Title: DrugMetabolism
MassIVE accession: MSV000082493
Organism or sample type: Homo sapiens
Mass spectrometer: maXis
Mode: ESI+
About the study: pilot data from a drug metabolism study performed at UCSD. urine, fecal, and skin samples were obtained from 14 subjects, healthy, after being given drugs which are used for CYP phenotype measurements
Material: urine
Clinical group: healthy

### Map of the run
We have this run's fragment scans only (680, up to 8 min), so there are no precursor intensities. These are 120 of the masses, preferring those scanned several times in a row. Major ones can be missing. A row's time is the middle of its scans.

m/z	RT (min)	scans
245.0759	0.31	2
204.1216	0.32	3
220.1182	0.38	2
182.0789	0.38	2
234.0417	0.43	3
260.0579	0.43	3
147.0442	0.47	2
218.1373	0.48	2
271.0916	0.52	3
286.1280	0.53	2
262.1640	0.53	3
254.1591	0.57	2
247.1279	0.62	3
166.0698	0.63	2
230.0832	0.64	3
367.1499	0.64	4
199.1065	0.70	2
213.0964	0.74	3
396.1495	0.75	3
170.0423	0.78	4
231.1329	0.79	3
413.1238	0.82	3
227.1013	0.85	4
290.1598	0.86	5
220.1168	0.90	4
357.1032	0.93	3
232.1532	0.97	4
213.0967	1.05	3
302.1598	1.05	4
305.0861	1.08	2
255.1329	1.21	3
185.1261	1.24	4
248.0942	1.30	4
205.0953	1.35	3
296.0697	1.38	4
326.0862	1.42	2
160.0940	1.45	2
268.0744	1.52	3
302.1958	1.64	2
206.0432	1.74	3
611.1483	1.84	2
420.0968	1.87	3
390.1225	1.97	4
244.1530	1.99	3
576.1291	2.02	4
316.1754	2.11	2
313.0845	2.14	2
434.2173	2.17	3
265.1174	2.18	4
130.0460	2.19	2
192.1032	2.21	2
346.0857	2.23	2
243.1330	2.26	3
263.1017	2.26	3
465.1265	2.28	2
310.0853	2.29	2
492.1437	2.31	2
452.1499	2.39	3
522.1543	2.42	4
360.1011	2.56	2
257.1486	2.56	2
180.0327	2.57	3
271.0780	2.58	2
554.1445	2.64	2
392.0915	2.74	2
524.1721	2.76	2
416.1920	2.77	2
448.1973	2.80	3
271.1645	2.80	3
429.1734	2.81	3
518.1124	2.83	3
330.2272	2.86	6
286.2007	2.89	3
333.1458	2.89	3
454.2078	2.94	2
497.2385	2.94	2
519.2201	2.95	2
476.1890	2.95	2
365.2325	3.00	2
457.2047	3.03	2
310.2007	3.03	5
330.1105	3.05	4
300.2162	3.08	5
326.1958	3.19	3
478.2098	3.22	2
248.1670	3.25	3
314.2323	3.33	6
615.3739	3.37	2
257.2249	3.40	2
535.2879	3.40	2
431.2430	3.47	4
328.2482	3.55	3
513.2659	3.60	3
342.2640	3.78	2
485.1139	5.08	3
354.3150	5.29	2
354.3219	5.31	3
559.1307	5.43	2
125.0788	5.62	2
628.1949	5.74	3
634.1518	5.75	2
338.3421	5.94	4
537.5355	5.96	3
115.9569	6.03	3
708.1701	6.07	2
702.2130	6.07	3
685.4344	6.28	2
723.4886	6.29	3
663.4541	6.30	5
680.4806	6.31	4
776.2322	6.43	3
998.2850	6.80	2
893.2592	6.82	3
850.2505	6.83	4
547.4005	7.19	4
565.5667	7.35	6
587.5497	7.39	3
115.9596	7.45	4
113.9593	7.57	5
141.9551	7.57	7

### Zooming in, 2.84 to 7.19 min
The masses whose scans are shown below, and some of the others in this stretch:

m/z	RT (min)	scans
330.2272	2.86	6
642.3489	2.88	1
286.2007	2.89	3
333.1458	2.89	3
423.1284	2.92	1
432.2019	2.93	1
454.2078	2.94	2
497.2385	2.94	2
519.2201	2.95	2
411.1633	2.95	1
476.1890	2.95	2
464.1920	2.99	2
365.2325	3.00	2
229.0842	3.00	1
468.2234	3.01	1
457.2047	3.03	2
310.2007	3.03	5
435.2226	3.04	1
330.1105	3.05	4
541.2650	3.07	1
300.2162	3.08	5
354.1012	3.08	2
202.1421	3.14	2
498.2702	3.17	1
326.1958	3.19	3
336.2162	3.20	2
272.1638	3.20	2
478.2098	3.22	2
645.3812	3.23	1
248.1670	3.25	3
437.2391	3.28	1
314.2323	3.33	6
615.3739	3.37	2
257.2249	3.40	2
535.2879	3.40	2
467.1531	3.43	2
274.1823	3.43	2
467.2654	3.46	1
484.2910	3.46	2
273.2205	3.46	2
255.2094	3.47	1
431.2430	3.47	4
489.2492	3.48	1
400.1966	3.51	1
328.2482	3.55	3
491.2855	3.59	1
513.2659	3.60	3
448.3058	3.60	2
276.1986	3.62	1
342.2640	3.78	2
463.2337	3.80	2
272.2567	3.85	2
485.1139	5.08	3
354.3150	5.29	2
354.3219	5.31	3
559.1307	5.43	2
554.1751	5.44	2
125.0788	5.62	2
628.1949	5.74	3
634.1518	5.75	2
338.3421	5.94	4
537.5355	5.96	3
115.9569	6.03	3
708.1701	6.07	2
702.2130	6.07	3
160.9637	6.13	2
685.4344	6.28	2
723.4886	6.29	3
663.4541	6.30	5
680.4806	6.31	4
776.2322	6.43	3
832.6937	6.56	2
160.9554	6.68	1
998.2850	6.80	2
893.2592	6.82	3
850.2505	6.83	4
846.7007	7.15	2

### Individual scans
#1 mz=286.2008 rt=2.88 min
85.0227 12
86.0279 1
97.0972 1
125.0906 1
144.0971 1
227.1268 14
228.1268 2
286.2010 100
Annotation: The ion is C15H28NO4+. This scan alone may not settle the call.

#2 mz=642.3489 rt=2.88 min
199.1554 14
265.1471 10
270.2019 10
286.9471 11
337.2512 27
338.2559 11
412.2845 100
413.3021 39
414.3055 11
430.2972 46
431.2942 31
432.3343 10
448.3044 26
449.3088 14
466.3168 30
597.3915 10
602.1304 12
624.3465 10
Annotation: Ion C32H52NO12+, likely [M+H]+ of C32H51NO12; structure open. Confidence 0.74. Class: Steroids and steroid derivatives.
Chance of each structure for C32H51NO12 [M+H]+:
- CC(CCC(=O)NCC(=O)O)C1CCC2C3C(O)CC4CC(OC5OC(C(=O)O)C(O)C(O)C5O)CCC4(C)C3CC(O)C12C, p=0.39
- CC(CCC(=O)NCC(=O)O)C1CCC2C3CCC4CC(OC5OC(C(=O)O)C(O)C(O)C5O)CC(O)C4(C)C3CC(O)C12C, p=0.07
- something else, p=0.54
Assigned peaks:
- 337.2512 C24H33O+
- 413.3021 C27H41O3+
- 430.2972 C26H40NO4+
- 432.3343 C23H46NO6+
- 448.3044 C26H42NO5+
- 449.3088 C23H45O8+
- 466.3168 C26H44NO6+

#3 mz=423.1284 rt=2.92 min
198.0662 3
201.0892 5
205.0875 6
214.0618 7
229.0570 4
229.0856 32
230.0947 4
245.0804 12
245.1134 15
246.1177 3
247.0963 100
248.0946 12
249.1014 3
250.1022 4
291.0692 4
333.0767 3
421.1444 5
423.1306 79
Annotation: Ion C20H23O10+, likely [M+H]+ of C20H22O10; structure open. Confidence 0.92. Class: Organooxygen compounds.
Assigned peaks:
- 201.0892 C13H13O2+
- 229.0856 C14H13O3+
- 245.0804 C14H13O4+
- 247.0963 C14H15O4+
- 423.1306 C20H23O10+ (precursor)

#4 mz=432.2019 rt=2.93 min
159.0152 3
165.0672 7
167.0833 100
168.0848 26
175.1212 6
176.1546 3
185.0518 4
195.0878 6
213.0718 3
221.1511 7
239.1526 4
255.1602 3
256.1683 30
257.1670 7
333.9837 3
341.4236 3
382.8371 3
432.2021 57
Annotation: [M]+ of C23H30NO7, probably Diphenhydramine N-glucuronide, C[N+](C)(CCOC(c1ccccc1)c1ccccc1)C1OC(C(=O)O)C(O)C(O)C1O. Confidence 0.75. Class: Organooxygen compounds.
Chance of each structure for C23H30NO7 [M]+:
- Diphenhydramine N-glucuronide, C[N+](C)(CCOC(c1ccccc1)c1ccccc1)C1OC(C(=O)O)C(O)C(O)C1O, p=0.75
- something else, p=0.25
Assigned peaks:
- 167.0833 C13H11+
- 221.1511 C14H21O2+
- 256.1683 C17H22NO+
- 432.2021 C23H30NO7+ (precursor)

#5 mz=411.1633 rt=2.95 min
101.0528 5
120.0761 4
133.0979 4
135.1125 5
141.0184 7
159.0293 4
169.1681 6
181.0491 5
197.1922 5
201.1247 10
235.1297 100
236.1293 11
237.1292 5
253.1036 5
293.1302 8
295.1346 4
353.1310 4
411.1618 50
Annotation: Best ion formula, uncertain: C18H28NaO9+. This ion alone may not settle the call. Confidence 0.82.
Assigned peaks:
- 141.0184 C6H5O4+
- 181.0491 C9H9O4+
- 235.1297 C12H20NaO3+
- 295.1346 C12H23O8+
- 411.1618 C18H28NaO9+ (precursor)

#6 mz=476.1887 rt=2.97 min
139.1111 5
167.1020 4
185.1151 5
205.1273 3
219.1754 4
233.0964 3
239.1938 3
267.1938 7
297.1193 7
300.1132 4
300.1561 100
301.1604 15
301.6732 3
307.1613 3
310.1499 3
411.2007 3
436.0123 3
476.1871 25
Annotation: Losses from the precursor: C6H8O6 to 300.1561. Ranked ion formulas (unconfirmed): C22H31NNaO9+, score 0.09.

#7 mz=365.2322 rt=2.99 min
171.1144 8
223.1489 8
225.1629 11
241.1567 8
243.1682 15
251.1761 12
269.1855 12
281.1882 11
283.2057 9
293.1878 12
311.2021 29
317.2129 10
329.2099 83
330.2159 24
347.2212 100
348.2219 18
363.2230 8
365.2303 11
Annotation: Ion C21H33O5+, likely [M+H]+ of C21H32O5; structure open. Confidence 0.93. Class: Steroids and steroid derivatives.
Chance of each structure for C21H32O5 [M+H]+:
- Tetrahydrocortisone, CC12CCC(O)CC1CCC1C2C(=O)CC2(C)C1CCC2(O)C(=O)CO, p=0.46
- 18-Hydroxy-11-dehydrotetrahydrocorticosterone, CC12CCC(O)CC1CCC1C2C(=O)CC2(CO)C(C(=O)CO)CCC12, p=0.07
- something else, p=0.47
Assigned peaks:
- 171.1144 C13H15+
- 251.1761 C19H23+
- 281.1882 C20H25O+
- 283.2057 C20H27O+
- 293.1878 C21H25O+
- 311.2021 C21H27O2+ (3 H2O lost)
- 317.2129 C20H29O3+ (CH4O2 lost)
- 329.2099 C21H29O3+ (2 H2O lost)
- 347.2212 C21H31O4+ (H2O lost)
- 365.2303 C21H33O5+ (precursor)

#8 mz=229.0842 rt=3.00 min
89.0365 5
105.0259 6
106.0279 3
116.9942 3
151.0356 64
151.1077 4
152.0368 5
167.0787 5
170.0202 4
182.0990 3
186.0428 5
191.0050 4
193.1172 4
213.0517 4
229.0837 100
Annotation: The ion is C14H13O3+. This scan alone may not settle the call.

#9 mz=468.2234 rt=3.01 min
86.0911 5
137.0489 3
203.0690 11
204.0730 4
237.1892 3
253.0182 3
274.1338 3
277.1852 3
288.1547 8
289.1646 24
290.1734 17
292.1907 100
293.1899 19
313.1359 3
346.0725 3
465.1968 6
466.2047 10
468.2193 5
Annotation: Losses from the precursor: C6H8O6 to 292.1907.

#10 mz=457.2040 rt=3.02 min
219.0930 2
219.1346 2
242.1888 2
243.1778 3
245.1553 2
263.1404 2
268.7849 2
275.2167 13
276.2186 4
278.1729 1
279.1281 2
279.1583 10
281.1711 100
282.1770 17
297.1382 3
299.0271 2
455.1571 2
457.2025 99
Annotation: The ion is C20H34NaO10+. This ion alone may not settle the call. Confidence 0.92.
Assigned peaks:
- 281.1711 C14H26NaO4+
- 457.2025 C20H34NaO10+ (precursor)

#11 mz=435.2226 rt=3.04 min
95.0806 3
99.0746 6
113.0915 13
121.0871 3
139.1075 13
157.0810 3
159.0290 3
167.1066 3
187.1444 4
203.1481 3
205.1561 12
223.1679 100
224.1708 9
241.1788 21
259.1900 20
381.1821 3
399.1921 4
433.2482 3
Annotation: The ion is C20H35O10+. Confidence 0.94.
Assigned peaks:
- 205.1561 C14H21O+
- 223.1679 C14H23O2+
- 241.1788 C14H25O3+
- 259.1900 C14H27O4+

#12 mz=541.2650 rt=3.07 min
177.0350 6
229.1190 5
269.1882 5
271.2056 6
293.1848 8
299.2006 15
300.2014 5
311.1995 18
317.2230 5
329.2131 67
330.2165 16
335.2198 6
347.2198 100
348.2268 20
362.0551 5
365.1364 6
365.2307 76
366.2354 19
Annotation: Ion C27H41O11+, likely [M+H]+ of C27H40O11; structure open. Confidence 0.94. Class: Steroids and steroid derivatives.
Chance of each structure for C27H40O11 [M+H]+:
- CC12CCC(OC3OC(C(=O)O)C(O)C(O)C3O)CC1CCC1C2C(=O)CC2(C)C1CCC2(O)C(=O)CO, p=0.39
- CC12CCC(O)CC1CCC1C2C(=O)CC2(C)C1CCC2(O)C(=O)COC1OC(C(=O)O)C(O)C(O)C1O, p=0.25
- something else, p=0.36
Assigned peaks:
- 229.1190 C15H17O2+
- 269.1882 C19H25O+
- 271.2056 C19H27O+
- 299.2006 C20H27O2+
- 311.1995 C21H27O2+
- 317.2230 C24H29+
- 329.2131 C21H29O3+
- 335.2198 C20H31O4+
- 347.2198 C21H31O4+
- 365.2307 C21H33O5+

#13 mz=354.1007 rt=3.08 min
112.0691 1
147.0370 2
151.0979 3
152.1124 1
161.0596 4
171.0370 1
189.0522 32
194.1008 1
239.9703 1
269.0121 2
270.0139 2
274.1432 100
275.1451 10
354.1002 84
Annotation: Ion C16H20NO6S+, likely [M+H]+ of C16H19NO6S; structure open. Confidence 0.97.
Chance of each structure for C16H19NO6S [M+H]+:
- O=C(C=CC=Cc1ccc(OS(=O)(=O)O)c(O)c1)N1CCCCC1 (in silico), p=0.08
- O=C(C=CC=Cc1ccc(O)c(OS(=O)(=O)O)c1)N1CCCCC1 (in silico), p=0.07
- something else, p=0.85
Assigned peaks:
- 189.0522 C11H9O3+
- 274.1432 C16H20NO3+ (SO3 lost)
- 354.1002 C16H20NO6S+ (precursor)

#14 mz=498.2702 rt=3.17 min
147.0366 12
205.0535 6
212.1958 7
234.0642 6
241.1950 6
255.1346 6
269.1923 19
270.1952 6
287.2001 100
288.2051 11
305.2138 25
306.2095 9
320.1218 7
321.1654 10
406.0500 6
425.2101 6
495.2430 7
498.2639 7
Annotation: Best ion formula, uncertain: C25H40NO9+. Confidence 0.53.
Assigned peaks:
- 241.1950 C18H25+
- 255.1346 C17H19O2+
- 287.2001 C19H27O2+
- 321.1654 C18H25O5+
- 498.2639 C25H40NO9+ (precursor)

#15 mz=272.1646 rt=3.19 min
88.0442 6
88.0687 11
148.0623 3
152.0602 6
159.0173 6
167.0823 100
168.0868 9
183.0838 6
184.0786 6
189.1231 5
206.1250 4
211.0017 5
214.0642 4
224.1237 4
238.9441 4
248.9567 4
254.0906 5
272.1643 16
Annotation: The ion is C17H22NO2+. Much of the strong signal is not assigned to this ion.

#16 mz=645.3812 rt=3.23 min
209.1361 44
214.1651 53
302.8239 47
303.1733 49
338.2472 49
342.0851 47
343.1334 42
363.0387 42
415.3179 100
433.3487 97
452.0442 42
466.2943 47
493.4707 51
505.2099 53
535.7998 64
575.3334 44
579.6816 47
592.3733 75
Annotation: Best ion formula, uncertain: C33H57O12+. This scan alone may not settle the call.

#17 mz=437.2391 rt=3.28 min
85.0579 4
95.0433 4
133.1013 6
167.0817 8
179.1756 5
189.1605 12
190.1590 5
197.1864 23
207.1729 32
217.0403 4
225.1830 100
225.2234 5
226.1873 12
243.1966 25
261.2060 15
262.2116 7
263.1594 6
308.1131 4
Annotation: Best ion formula, uncertain: C20H37O10+. This scan alone may not settle the call. Confidence 0.74.
Assigned peaks:
- 133.1013 C10H13+
- 207.1729 C14H23O+
- 225.1830 C14H25O2+
- 243.1966 C14H27O3+
- 261.2060 C14H29O4+

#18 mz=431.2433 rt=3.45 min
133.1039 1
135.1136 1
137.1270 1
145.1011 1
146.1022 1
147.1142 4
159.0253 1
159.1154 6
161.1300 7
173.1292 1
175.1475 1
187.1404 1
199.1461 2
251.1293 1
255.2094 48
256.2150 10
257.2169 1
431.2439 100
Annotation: The ion is C25H35O6+. Confidence 0.98.
Assigned peaks:
- 159.1154 C12H15+
- 199.1461 C15H19+
- 255.2094 C19H27+
- 431.2439 C25H35O6+ (precursor)

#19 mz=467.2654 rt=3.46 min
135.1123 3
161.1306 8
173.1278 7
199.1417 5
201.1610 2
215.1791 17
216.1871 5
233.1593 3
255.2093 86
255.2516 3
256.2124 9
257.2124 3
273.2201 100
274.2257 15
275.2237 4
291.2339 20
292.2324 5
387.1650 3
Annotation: [M+H]+ of C25H38O8; probably Androsterone glucuronide, CC12CCC3C(CCC4CC(OC5OC(C(=O)O)C(O)C(O)C5O)CCC43C)C1CCC2=O or a near isomer. Confidence 0.75.
Assigned peaks:
- 161.1306 C12H17+
- 215.1791 C16H23+
- 255.2093 C19H27+
- 273.2201 C19H29O+

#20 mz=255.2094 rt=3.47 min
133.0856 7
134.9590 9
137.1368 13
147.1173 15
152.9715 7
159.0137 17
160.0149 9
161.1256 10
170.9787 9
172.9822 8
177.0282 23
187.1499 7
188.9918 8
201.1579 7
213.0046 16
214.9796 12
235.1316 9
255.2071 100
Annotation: Best ion formula, uncertain: C19H27+. May be an in-source fragment.

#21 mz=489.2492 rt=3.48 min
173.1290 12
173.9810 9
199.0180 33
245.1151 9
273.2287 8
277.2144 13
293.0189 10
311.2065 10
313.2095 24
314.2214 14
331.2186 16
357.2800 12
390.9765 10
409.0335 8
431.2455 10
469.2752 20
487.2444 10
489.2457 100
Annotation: Comes out with scan 19, and together they fit one molecule, C25H38O8, as [M+H]+ there and [M+Na]+ here. That would make the ion C25H38NaO8+.

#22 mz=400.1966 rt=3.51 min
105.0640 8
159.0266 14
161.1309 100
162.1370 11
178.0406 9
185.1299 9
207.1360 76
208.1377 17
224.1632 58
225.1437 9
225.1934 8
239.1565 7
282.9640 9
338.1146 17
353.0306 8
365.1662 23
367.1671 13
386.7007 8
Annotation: Best ion formula, uncertain: C19H30NO8+. Confidence 0.74.
Assigned peaks:
- 159.0266 C6H7O5+
- 161.1309 C12H17+
- 185.1299 C14H17+
- 207.1360 C13H19O2+
- 224.1632 C13H22NO2+

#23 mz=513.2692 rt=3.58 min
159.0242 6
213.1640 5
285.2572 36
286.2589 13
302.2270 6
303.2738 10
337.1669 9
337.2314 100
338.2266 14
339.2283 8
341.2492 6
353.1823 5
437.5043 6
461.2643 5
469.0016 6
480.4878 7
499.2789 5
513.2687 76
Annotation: Best ion formula, uncertain: C24H42NaO10+. This ion alone may not settle the call. Confidence 0.85.
Assigned peaks:
- 159.0242 C4H8NaO5+
- 213.1640 C16H21+
- 285.2572 C21H33+
- 337.2314 C18H34NaO4+
- 341.2492 C23H33O2+
- 353.1823 C15H29O9+
- 513.2687 C24H42NaO10+ (precursor)

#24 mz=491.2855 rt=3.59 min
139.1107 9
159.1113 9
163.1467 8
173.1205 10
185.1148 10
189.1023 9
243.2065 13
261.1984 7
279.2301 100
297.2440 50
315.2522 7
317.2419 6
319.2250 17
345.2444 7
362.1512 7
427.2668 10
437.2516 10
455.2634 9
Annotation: Best ion formula, uncertain: C24H43O10+. Confidence 0.87. Class: Fatty Acyls.
Chance of each structure for C24H42O10 [M+H]+:
- 12-Hydroxy-13-O-glucuronoside-octadec-9Z-enoate, CCCCCC(O)C(CC=CCCCCCCCC(=O)O)OC1OC(C(=O)O)C(O)C(O)C1O, p=0.15
- 9-Hydroxy-10-O-glucuronoside-12Z-octadecenoate, CCCCCC=CCC(OC1OC(C(=O)O)C(O)C(O)C1O)C(O)CCCCCCCC(=O)O, p=0.15
- 12-O-Glucuronoside-13-hydroxyoctadec-9Z-enoate, CCCCCC(OC1OC(C(=O)O)C(O)C(O)C1O)C(O)CC=CCCCCCCCC(=O)O, p=0.13
- 10-Hydroxy-octadec-12Z-enoate-9-glucuronide, CCCCCC=CCC(O)C(CCCCCCCC(=O)O)OC1OC(C(=O)O)C(O)C(O)C1O, p=0.07
- something else, p=0.50
Assigned peaks:
- 139.1107 C9H15O+
- 163.1467 C12H19+
- 185.1148 C10H17O3+
- 279.2301 C18H31O2+
- 297.2440 C18H33O3+
- 315.2522 C18H35O4+
- 345.2444 C22H33O3+
- 427.2668 C23H39O7+ (CH2O2 + H2O lost)
- 437.2516 C24H37O7+ (3 H2O lost)
- 455.2634 C24H39O8+ (2 H2O lost)

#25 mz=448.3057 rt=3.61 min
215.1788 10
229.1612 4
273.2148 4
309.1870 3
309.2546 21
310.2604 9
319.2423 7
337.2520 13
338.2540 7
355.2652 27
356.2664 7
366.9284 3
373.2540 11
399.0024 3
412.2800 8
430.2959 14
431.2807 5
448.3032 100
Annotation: The ion is C26H42NO5+. Confidence 0.97.
Assigned peaks:
- 215.1788 C16H23+
- 309.2546 C23H33+
- 319.2423 C24H31+
- 337.2520 C24H33O+
- 355.2652 C24H35O2+ (C2H7NO3 lost)
- 412.2800 C26H38NO3+ (2 H2O lost)
- 430.2959 C26H40NO4+ (H2O lost)
- 431.2807 C26H39O5+ (NH3 lost)
- 448.3032 C26H42NO5+ (precursor)

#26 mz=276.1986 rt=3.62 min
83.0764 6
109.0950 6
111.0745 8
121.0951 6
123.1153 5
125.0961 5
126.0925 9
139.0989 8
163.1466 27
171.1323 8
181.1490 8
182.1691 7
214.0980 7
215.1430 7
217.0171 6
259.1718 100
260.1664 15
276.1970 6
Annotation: Losses from the precursor: NH3 to 259.1718. Low-mass fragments fit 126.0925 C7H12NO+, 121.0951 C4H13N2O2+. Ranked ion formulas (unconfirmed): C14H30NO2S+, score 0.46.

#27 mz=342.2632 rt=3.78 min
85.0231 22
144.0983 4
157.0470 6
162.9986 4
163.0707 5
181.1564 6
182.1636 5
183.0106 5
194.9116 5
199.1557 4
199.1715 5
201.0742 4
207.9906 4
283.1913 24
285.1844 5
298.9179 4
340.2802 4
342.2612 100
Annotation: Best ion formula, uncertain: C19H36NO4+. This scan alone may not settle the call.

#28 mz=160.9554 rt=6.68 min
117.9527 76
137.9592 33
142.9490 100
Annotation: Likely inorganic or metal-containing ion. Confidence 0.80.

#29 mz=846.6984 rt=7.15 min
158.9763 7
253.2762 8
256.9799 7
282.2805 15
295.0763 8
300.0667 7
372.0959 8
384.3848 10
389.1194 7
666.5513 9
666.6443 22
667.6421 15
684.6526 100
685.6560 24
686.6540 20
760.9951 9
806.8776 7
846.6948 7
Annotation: Likely the lipid HexCer 42:0;O4 (C48H95NO10, [M+H]+). Confidence 0.74.
Assigned peaks:
- 282.2805 C18H36NO+
- 384.3848 C24H50NO2+
- 666.5513 C36H76NO9+
- 684.6526 C42H86NO5+
- 846.6948 C48H96NO10+ (precursor)

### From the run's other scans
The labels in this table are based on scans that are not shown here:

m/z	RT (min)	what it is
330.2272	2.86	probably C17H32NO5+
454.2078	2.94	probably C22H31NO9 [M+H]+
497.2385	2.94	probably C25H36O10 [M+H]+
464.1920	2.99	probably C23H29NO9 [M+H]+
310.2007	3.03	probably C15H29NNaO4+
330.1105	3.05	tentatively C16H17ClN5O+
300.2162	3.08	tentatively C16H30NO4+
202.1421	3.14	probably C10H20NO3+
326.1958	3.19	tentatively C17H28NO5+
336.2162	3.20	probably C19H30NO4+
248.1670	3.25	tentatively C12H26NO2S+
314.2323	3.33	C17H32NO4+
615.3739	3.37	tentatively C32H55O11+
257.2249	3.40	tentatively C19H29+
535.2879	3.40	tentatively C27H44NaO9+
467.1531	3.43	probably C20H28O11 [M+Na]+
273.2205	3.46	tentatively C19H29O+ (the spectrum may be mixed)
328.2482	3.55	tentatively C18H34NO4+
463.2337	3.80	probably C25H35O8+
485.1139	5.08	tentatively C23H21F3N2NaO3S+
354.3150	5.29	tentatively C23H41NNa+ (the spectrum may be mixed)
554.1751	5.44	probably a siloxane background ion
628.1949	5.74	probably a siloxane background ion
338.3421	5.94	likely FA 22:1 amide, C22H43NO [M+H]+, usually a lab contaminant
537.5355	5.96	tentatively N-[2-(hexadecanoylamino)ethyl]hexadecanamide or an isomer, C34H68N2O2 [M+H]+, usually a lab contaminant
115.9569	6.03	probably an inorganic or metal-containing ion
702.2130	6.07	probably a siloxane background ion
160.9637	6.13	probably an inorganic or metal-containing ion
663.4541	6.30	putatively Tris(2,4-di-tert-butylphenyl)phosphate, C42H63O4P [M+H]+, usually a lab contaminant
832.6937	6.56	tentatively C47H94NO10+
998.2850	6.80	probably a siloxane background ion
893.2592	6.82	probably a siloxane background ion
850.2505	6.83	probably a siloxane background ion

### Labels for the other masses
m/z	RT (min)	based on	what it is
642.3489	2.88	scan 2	probably C32H51NO12 [M+H]+
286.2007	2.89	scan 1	probably C15H28NO4+
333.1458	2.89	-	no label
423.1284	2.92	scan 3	probably C20H22O10 [M+H]+
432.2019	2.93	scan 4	likely Diphenhydramine N-glucuronide, C23H30NO7 [M]+
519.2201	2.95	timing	probably [M+Na]+ of the molecule that gives 497.2385 (C25H36O10)
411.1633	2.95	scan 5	tentatively C18H28NaO9+
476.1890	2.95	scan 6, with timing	probably [M+Na]+ of the molecule that gives 454.2078 (C22H31NO9)
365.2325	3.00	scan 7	probably C21H32O5 [M+H]+
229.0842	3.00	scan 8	probably C14H13O3+
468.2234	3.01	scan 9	no label
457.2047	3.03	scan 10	probably C20H34NaO10+
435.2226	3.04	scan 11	C20H35O10+
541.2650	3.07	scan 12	probably C27H40O11 [M+H]+
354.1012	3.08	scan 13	probably C16H19NO6S [M+H]+
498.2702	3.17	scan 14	tentatively C25H40NO9+
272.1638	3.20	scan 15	probably C17H22NO2+ (the spectrum may be mixed)
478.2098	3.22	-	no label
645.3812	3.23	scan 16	tentatively C33H57O12+
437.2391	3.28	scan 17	tentatively C20H37O10+
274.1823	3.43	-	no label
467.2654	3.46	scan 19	likely Androsterone glucuronide or an isomer, C25H38O8 [M+H]+
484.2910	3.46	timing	probably [M+NH4]+ of the molecule that gives 467.2654 (likely Androsterone glucuronide or an isomer)
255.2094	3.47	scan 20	tentatively C19H27+
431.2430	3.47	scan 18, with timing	probably [M+H-2H2O]+ of the molecule that gives 467.2654 (likely Androsterone glucuronide or an isomer)
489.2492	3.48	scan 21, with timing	probably [M+Na]+ of the molecule that gives 467.2654 (likely Androsterone glucuronide or an isomer)
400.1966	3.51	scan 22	tentatively C19H30NO8+
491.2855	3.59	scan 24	tentatively C24H43O10+
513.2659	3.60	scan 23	tentatively C24H42NaO10+
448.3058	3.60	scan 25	C26H42NO5+
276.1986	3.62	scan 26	no label
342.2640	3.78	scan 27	tentatively C19H36NO4+
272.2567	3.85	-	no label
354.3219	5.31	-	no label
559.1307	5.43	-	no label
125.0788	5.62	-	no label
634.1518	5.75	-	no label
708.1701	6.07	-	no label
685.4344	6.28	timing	probably [M+Na]+ of the molecule that gives 663.4541 (putatively Tris(2,4-di-tert-butylphenyl)phosphate), usually a lab contaminant
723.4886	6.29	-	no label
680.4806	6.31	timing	probably [M+NH4]+ of the molecule that gives 663.4541 (putatively Tris(2,4-di-tert-butylphenyl)phosphate), usually a lab contaminant
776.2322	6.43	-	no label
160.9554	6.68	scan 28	probably an inorganic or metal-containing ion
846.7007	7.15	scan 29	likely HexCer 42:0;O4, C48H95NO10 [M+H]+

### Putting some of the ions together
- At 2.94 min, 2 masses probably come from one molecule, C22H31NO9: 454.2078 [M+H]+ and 476.1890 [M+Na]+.
- At 2.94 min, 2 masses probably come from one molecule, C25H36O10: 497.2385 [M+H]+ and 519.2201 [M+Na]+.
- At 3.46 min, 4 masses probably come from one molecule, likely Androsterone glucuronide or an isomer (C25H38O8): 467.2654 [M+H]+, 489.2492 [M+Na]+, 484.2910 [M+NH4]+ and 431.2430 [M+H-2H2O]+.
- At 6.30 min, 3 masses probably come from one molecule, putatively Tris(2,4-di-tert-butylphenyl)phosphate (C42H63O4P), usually a lab contaminant: 663.4541 [M+H]+, 685.4344 [M+Na]+ and 680.4806 [M+NH4]+.